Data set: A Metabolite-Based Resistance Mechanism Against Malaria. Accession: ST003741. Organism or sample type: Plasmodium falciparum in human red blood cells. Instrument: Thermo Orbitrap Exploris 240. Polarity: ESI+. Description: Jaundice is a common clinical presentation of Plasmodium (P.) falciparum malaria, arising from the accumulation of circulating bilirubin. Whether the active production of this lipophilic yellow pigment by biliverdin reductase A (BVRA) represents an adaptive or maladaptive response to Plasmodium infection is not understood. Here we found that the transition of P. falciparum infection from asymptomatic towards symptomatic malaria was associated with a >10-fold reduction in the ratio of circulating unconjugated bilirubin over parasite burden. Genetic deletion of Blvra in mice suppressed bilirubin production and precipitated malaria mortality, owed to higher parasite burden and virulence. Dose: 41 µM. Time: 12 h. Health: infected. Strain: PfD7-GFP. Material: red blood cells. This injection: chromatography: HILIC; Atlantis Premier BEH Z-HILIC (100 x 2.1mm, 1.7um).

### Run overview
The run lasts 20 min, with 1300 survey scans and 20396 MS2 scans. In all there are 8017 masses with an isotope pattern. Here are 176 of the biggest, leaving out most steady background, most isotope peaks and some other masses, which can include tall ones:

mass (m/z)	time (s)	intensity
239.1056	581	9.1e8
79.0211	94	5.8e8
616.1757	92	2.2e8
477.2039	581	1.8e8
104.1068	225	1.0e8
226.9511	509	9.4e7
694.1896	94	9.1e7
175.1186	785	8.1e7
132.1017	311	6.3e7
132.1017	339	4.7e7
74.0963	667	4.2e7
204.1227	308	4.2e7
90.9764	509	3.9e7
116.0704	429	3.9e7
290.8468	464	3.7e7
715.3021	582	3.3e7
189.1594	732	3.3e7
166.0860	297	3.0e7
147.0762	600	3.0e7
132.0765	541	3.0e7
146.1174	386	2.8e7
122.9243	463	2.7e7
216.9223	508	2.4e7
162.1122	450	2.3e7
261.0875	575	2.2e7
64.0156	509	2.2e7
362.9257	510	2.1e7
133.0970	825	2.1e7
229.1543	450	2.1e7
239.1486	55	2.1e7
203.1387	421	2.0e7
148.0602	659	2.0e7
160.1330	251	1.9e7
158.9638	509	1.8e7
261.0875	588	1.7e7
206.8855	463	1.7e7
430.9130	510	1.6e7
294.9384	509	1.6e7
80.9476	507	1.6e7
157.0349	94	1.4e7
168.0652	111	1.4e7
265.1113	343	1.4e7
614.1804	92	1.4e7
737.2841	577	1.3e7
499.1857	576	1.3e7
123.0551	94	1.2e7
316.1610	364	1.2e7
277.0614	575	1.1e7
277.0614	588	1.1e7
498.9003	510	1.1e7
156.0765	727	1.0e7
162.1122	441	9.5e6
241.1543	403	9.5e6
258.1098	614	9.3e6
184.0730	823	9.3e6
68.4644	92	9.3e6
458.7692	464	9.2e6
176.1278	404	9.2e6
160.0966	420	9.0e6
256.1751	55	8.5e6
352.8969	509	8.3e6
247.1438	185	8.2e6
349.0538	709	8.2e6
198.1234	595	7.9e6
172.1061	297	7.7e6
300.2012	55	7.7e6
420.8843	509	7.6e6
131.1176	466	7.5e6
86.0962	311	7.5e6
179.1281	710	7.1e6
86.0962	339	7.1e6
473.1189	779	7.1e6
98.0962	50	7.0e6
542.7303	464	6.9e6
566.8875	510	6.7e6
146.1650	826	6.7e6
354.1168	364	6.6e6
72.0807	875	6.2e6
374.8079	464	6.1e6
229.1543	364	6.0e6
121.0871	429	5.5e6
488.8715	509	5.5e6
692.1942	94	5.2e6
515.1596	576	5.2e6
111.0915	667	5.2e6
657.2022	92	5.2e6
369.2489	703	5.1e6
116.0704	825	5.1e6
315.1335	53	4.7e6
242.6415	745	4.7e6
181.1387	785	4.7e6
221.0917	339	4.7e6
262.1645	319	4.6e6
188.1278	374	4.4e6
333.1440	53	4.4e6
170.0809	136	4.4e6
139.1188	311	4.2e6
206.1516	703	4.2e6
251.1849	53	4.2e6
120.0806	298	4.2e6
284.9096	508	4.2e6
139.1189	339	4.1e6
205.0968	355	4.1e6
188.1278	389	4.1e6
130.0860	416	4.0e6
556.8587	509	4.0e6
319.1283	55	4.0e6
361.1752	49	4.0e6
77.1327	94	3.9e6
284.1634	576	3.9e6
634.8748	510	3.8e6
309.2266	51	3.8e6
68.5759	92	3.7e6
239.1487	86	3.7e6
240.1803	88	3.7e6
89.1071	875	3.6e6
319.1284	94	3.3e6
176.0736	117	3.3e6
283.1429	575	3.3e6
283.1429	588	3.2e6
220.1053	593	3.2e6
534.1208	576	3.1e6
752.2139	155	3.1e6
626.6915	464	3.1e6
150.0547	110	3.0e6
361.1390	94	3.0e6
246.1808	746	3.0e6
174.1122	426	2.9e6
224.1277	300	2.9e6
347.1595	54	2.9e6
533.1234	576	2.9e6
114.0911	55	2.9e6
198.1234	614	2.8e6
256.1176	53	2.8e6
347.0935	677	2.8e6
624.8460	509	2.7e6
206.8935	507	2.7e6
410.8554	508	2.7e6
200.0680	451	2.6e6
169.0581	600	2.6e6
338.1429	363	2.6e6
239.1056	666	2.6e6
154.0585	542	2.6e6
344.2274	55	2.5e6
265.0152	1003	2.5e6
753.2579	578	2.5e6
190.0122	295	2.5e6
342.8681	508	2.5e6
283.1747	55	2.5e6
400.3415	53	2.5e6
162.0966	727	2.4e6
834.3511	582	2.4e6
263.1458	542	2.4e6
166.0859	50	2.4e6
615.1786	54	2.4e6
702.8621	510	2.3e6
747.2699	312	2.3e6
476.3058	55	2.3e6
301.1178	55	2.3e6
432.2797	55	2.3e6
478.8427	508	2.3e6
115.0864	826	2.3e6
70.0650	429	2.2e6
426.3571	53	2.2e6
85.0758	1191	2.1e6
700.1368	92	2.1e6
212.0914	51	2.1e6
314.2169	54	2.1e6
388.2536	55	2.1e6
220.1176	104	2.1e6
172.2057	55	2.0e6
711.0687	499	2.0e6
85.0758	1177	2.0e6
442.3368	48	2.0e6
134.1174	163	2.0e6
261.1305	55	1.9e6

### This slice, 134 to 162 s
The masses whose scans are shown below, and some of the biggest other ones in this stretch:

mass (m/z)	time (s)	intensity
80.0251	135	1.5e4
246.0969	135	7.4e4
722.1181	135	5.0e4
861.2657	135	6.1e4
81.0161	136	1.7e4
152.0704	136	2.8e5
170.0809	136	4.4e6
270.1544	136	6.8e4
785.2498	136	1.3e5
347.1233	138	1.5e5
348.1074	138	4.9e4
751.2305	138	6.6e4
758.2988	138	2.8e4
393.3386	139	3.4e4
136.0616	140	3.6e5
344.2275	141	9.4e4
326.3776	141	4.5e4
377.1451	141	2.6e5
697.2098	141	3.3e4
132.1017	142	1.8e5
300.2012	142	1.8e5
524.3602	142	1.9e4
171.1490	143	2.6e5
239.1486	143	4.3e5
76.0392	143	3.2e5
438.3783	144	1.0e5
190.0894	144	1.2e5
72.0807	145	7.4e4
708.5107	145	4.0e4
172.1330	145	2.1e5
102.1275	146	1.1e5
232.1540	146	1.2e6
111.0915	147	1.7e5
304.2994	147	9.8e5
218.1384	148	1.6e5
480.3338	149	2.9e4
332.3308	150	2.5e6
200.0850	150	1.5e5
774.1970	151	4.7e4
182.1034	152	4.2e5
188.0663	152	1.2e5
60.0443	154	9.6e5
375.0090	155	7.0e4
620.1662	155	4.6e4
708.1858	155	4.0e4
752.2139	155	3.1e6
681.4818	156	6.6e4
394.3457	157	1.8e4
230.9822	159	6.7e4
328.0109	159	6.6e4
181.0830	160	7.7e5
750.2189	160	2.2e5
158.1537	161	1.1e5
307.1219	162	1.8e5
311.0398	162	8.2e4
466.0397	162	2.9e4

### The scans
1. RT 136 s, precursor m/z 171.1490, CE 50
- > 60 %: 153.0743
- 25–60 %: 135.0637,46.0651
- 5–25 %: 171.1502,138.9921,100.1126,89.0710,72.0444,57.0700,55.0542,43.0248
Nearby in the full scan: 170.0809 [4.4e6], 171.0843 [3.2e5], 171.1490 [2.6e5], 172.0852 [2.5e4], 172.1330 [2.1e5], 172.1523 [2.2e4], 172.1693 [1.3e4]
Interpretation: The ion is C9H19N2O+. Much of the strong signal is not assigned to this ion. The spectrum may be mixed.

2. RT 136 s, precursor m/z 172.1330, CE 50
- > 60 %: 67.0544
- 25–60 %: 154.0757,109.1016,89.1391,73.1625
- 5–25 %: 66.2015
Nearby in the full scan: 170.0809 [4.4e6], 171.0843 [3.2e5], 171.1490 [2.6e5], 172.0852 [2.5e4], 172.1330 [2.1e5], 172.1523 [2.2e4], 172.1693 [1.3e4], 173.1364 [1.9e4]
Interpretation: The ion is C9H18NO2+. Estimated probability 0.99.
Annotated peaks: 109.1016: C8H13+ (CH5NO2 lost); 67.0544: C5H7+ (C4H11NO2 lost)

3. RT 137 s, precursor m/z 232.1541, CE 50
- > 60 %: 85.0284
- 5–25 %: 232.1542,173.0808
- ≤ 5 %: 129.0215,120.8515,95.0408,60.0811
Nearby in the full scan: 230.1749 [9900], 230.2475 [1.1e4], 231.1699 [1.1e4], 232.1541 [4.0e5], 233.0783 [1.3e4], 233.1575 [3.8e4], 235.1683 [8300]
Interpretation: Level 3: CAR 4:0 | C11H21NO4 | [M+H]+. The spectrum gives chain length, not branching or attachment site.
Annotated peaks: 232.1542: precursor; 173.0808: C8H13O4+ (C3H9N lost); 85.0284: C4H5O2+ (C7H17NO2 lost); 60.0811: C3H10N+ (C8H12O4 lost)

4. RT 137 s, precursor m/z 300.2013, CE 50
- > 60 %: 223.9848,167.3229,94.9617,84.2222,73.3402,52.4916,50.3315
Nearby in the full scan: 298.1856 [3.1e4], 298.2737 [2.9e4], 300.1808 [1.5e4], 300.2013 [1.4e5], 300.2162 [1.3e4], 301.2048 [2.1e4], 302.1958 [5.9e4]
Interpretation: The ion is C12H30NO7+. This scan alone may not settle the call. Much of the strong signal is not assigned to this ion.

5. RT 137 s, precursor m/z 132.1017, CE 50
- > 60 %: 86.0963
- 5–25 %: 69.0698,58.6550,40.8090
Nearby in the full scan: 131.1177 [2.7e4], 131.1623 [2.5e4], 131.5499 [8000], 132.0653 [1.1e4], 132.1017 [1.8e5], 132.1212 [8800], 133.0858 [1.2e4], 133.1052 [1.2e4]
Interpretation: [M+H]+ of C6H13NO2; a weak lead is Isoleucine, CCC(C)C(N)C(=O)O or something close to it. Estimated probability 0.53.
Structure candidates for C6H13NO2 [M+H]+, most likely first: Isoleucine, CCC(C)C(N)C(=O)O, p=30%; Leucine, CC(C)CC(N)C(=O)O, p=9%; Norleucine, CCCCC(N)C(=O)O, p=3%; none of these, p=58%
Annotated peaks: 86.0963: C5H12N+ (CH2O2 lost); 69.0698: C5H9+ (CH5NO2 lost)

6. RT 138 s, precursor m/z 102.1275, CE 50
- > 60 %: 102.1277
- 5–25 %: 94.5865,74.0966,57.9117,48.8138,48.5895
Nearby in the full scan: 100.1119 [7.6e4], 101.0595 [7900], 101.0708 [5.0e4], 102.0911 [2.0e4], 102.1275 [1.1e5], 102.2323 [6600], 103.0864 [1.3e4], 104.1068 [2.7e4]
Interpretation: The ion is C6H16N+. This scan alone may not settle the call.

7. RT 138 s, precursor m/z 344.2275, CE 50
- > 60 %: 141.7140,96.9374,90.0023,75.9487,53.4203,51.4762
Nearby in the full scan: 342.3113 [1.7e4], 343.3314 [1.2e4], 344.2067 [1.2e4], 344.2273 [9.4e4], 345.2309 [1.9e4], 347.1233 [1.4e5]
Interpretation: Tentative composition C14H34NO8+. This scan alone may not settle the call. Much of the strong signal is not assigned to this ion.

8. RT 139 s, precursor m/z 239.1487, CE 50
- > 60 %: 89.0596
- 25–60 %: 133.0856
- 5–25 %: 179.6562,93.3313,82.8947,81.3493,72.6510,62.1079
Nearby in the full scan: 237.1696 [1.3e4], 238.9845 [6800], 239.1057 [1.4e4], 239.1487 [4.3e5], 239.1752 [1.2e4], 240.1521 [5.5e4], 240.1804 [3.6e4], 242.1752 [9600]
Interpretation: C10H23O6+; most likely C10H22O6 as [M+H]+. No structure assigned. Estimated probability 0.72.
Structure candidates for C10H22O6 [M+H]+, most likely first: pentaethylene glycol, OCCOCCOCCOCCOCCO, p=46%; none of these, p=54%
Annotated peaks: 133.0856: C6H13O3+ (C4H10O3 lost); 89.0596: C4H9O2+ (C6H14O4 lost)

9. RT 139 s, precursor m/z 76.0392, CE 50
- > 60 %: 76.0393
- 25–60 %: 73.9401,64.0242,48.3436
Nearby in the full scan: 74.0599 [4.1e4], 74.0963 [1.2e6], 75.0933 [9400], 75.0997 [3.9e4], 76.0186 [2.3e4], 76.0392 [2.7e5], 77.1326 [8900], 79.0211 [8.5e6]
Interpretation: Tentative composition C2H6NO2+. This scan alone may not settle the call.

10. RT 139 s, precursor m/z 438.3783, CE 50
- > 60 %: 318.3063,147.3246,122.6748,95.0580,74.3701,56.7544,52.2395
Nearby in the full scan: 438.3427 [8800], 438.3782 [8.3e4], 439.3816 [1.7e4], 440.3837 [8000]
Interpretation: Tentative composition C23H52NO6+. This scan alone may not settle the call. Much of the strong signal is not assigned to this ion.

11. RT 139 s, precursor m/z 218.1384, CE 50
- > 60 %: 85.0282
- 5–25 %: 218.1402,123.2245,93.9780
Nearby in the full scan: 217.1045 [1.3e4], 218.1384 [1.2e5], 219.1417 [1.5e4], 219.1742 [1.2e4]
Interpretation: The ion is C10H20NO4+. This scan alone may not settle the call. Estimated probability 0.98.
Annotated peaks: 218.1402: precursor; 85.0282: C4H5O2+ (C6H15NO2 lost)

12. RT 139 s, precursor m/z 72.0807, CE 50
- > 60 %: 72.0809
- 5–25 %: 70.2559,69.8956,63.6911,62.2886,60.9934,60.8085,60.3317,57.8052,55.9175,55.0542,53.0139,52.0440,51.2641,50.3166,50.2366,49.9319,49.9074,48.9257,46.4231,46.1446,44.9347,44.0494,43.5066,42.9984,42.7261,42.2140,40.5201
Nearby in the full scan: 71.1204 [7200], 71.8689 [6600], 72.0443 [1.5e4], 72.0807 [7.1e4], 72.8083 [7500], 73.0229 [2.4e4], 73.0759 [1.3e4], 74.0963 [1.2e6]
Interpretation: The ion is C4H10N+. This scan alone may not settle the call. Much of the strong signal is not assigned to this ion.

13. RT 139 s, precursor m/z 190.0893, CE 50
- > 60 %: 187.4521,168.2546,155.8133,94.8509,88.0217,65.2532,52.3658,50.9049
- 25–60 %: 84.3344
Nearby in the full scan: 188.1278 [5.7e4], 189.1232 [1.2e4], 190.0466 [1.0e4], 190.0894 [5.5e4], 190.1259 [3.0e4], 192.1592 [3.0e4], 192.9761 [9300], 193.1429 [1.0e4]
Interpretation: C8H16NO2S+; most likely C8H15NO2S as [M+H]+. No structure assigned. Much of the strong signal is not assigned to this ion.

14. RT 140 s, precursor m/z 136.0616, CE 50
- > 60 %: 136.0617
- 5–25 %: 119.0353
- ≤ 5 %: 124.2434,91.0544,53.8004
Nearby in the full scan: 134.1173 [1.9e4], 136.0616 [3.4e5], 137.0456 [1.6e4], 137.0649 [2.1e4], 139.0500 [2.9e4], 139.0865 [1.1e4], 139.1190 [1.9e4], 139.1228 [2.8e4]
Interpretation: The ion is C5H6N5+. Estimated probability 1.00.
Annotated peaks: 136.0617: precursor; 119.0353: C5H3N4+ (NH3 lost)

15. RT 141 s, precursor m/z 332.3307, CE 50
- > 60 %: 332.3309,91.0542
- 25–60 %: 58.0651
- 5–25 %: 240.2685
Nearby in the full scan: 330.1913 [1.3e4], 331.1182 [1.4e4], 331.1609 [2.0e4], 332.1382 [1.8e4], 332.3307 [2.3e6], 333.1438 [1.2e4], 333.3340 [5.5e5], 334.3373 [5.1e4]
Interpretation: [M]+ of C23H42N: Benzyl-dimethyl-tetradecylammonium, CCCCCCCCCCCCCC[N+](C)(C)Cc1ccccc1, or an isomer much like it. Estimated probability 0.97.
Annotated peaks: 332.3309: precursor; 240.2685: C16H34N+ (C7H8 lost); 91.0542: C7H7+; 58.0651: C3H8N+

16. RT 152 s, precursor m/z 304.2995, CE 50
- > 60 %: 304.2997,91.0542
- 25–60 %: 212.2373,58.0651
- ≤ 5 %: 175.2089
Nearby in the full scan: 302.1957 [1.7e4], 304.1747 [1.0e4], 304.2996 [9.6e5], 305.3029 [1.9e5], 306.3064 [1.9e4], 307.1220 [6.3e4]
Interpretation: [M]+ of C21H38N: Benzododecinium, CCCCCCCCCCCC[N+](C)(C)Cc1ccccc1, or an isomer much like it. Estimated probability 0.97.
Annotated peaks: 304.2997: precursor; 212.2373: C14H30N+ (C7H8 lost); 91.0542: C7H7+; 58.0651: C3H8N+

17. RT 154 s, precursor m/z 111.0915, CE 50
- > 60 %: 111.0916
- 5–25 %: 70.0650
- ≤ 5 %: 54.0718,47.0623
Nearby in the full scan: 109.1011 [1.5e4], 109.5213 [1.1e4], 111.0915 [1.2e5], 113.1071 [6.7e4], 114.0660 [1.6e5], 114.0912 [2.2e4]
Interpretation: The ion is C6H11N2+. Estimated probability 0.99.
Annotated peaks: 111.0916: precursor; 70.0650: C4H8N+ (C2H3N lost)

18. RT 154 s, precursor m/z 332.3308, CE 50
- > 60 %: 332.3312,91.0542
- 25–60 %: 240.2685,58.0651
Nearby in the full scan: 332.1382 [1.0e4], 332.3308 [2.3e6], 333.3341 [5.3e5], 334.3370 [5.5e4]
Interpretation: [M]+ of C23H42N: Benzyl-dimethyl-tetradecylammonium, CCCCCCCCCCCCCC[N+](C)(C)Cc1ccccc1, or an isomer much like it. Estimated probability 0.97.
Annotated peaks: 332.3312: precursor; 240.2685: C16H34N+ (C7H8 lost); 91.0542: C7H7+; 58.0651: C3H8N+

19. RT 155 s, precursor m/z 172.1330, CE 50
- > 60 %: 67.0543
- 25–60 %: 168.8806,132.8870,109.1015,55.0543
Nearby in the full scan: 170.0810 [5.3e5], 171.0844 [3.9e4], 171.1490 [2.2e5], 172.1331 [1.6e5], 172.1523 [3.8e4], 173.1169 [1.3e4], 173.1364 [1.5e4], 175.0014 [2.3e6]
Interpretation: The ion is C9H18NO2+. Estimated probability 1.00.
Annotated peaks: 109.1015: C8H13+ (CH5NO2 lost); 67.0543: C5H7+ (C4H11NO2 lost); 55.0543: C4H7+ (C5H11NO2 lost)

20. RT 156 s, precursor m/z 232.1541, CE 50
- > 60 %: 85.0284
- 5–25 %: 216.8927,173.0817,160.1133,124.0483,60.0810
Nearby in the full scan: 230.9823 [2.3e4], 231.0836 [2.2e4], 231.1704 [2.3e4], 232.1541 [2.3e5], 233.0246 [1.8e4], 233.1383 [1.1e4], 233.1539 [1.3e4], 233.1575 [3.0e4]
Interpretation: Level 3: CAR 4:0 | C11H21NO4 | [M+H]+. Branching and the place of the chain on the backbone are not determined.
Annotated peaks: 173.0817: C8H13O4+ (C3H9N lost); 85.0284: C4H5O2+ (C7H17NO2 lost); 60.0810: C3H10N+ (C8H12O4 lost)

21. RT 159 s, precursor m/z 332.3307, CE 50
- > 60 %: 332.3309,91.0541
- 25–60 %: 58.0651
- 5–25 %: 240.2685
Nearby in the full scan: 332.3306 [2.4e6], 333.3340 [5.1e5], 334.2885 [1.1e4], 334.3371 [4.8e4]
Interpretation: [M]+ of C23H42N: Benzyl-dimethyl-tetradecylammonium, CCCCCCCCCCCCCC[N+](C)(C)Cc1ccccc1, or an isomer much like it. Estimated probability 0.97.
Annotated peaks: 332.3309: precursor; 240.2685: C16H34N+ (C7H8 lost); 91.0541: C7H7+; 58.0651: C3H8N+

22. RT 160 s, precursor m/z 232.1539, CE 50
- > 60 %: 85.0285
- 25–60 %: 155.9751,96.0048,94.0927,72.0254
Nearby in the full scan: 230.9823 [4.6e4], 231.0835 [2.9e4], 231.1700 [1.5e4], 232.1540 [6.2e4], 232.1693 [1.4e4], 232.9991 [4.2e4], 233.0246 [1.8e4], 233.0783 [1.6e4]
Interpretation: The ion is C11H22NO4+. Much of the strong signal is not assigned to this ion.

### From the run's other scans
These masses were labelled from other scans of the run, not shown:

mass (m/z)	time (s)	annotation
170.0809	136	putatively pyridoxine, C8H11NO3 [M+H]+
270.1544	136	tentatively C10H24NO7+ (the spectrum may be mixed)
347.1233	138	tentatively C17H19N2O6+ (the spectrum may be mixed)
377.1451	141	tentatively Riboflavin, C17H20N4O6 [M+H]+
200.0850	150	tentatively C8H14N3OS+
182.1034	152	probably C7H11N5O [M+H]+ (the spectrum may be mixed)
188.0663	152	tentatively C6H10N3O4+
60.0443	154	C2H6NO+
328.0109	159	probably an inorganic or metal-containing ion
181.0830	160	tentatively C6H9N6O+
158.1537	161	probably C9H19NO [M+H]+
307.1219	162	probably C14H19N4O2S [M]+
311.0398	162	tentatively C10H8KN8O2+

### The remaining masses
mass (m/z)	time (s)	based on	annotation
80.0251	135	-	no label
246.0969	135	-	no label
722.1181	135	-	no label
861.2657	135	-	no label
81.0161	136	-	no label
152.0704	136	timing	probably [M+H-H2O]+ of the molecule that gives 170.0809 (putatively pyridoxine)
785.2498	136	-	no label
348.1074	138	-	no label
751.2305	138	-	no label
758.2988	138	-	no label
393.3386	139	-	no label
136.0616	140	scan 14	C5H6N5+
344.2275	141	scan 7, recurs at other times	tentatively C14H34NO8+ (the spectrum may be mixed) (perhaps background, or a peak's tail)
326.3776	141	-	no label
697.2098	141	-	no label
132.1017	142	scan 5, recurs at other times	tentatively Isoleucine or an isomer, C6H13NO2 [M+H]+ (perhaps background, or a peak's tail)
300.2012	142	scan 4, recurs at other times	probably C12H30NO7+ (the spectrum may be mixed) (perhaps background, or a peak's tail)
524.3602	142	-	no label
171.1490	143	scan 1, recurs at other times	probably C9H19N2O+ (the spectrum may be mixed) (perhaps background, or a peak's tail)
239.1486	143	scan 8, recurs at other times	probably C10H22O6 [M+H]+ (perhaps background, or a peak's tail)
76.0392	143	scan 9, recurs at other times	tentatively C2H6NO2+ (perhaps background, or a peak's tail)
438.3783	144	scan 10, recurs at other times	tentatively C23H52NO6+ (the spectrum may be mixed) (perhaps background, or a peak's tail)
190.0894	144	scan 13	probably C8H15NO2S [M+H]+ (the spectrum may be mixed)
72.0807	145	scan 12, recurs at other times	probably C4H10N+ (the spectrum may be mixed) (perhaps background, or a peak's tail)
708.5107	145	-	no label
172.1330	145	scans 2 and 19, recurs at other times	C9H18NO2+ (perhaps background, or a peak's tail)
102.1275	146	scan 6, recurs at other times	probably C6H16N+ (perhaps background, or a peak's tail)
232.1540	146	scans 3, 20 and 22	CAR 4:0, C11H21NO4 [M+H]+
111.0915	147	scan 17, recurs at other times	C6H11N2+ (perhaps background, or a peak's tail)
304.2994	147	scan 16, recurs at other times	Benzododecinium or an isomer, C21H38N [M]+, usually a lab contaminant (perhaps background, or a peak's tail)
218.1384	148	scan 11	probably C10H20NO4+
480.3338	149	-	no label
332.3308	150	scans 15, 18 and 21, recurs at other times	Benzyl-dimethyl-tetradecylammonium or an isomer, C23H42N [M]+, usually a lab contaminant (perhaps background, or a peak's tail)
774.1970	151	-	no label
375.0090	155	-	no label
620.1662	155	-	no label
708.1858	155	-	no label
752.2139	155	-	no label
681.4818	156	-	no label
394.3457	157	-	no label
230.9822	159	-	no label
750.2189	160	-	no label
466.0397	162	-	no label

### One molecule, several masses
- At 136 s, 2 masses probably come from one molecule, putatively pyridoxine (C8H11NO3): 170.0809 [M+H]+ and 152.0704 [M+H-H2O]+.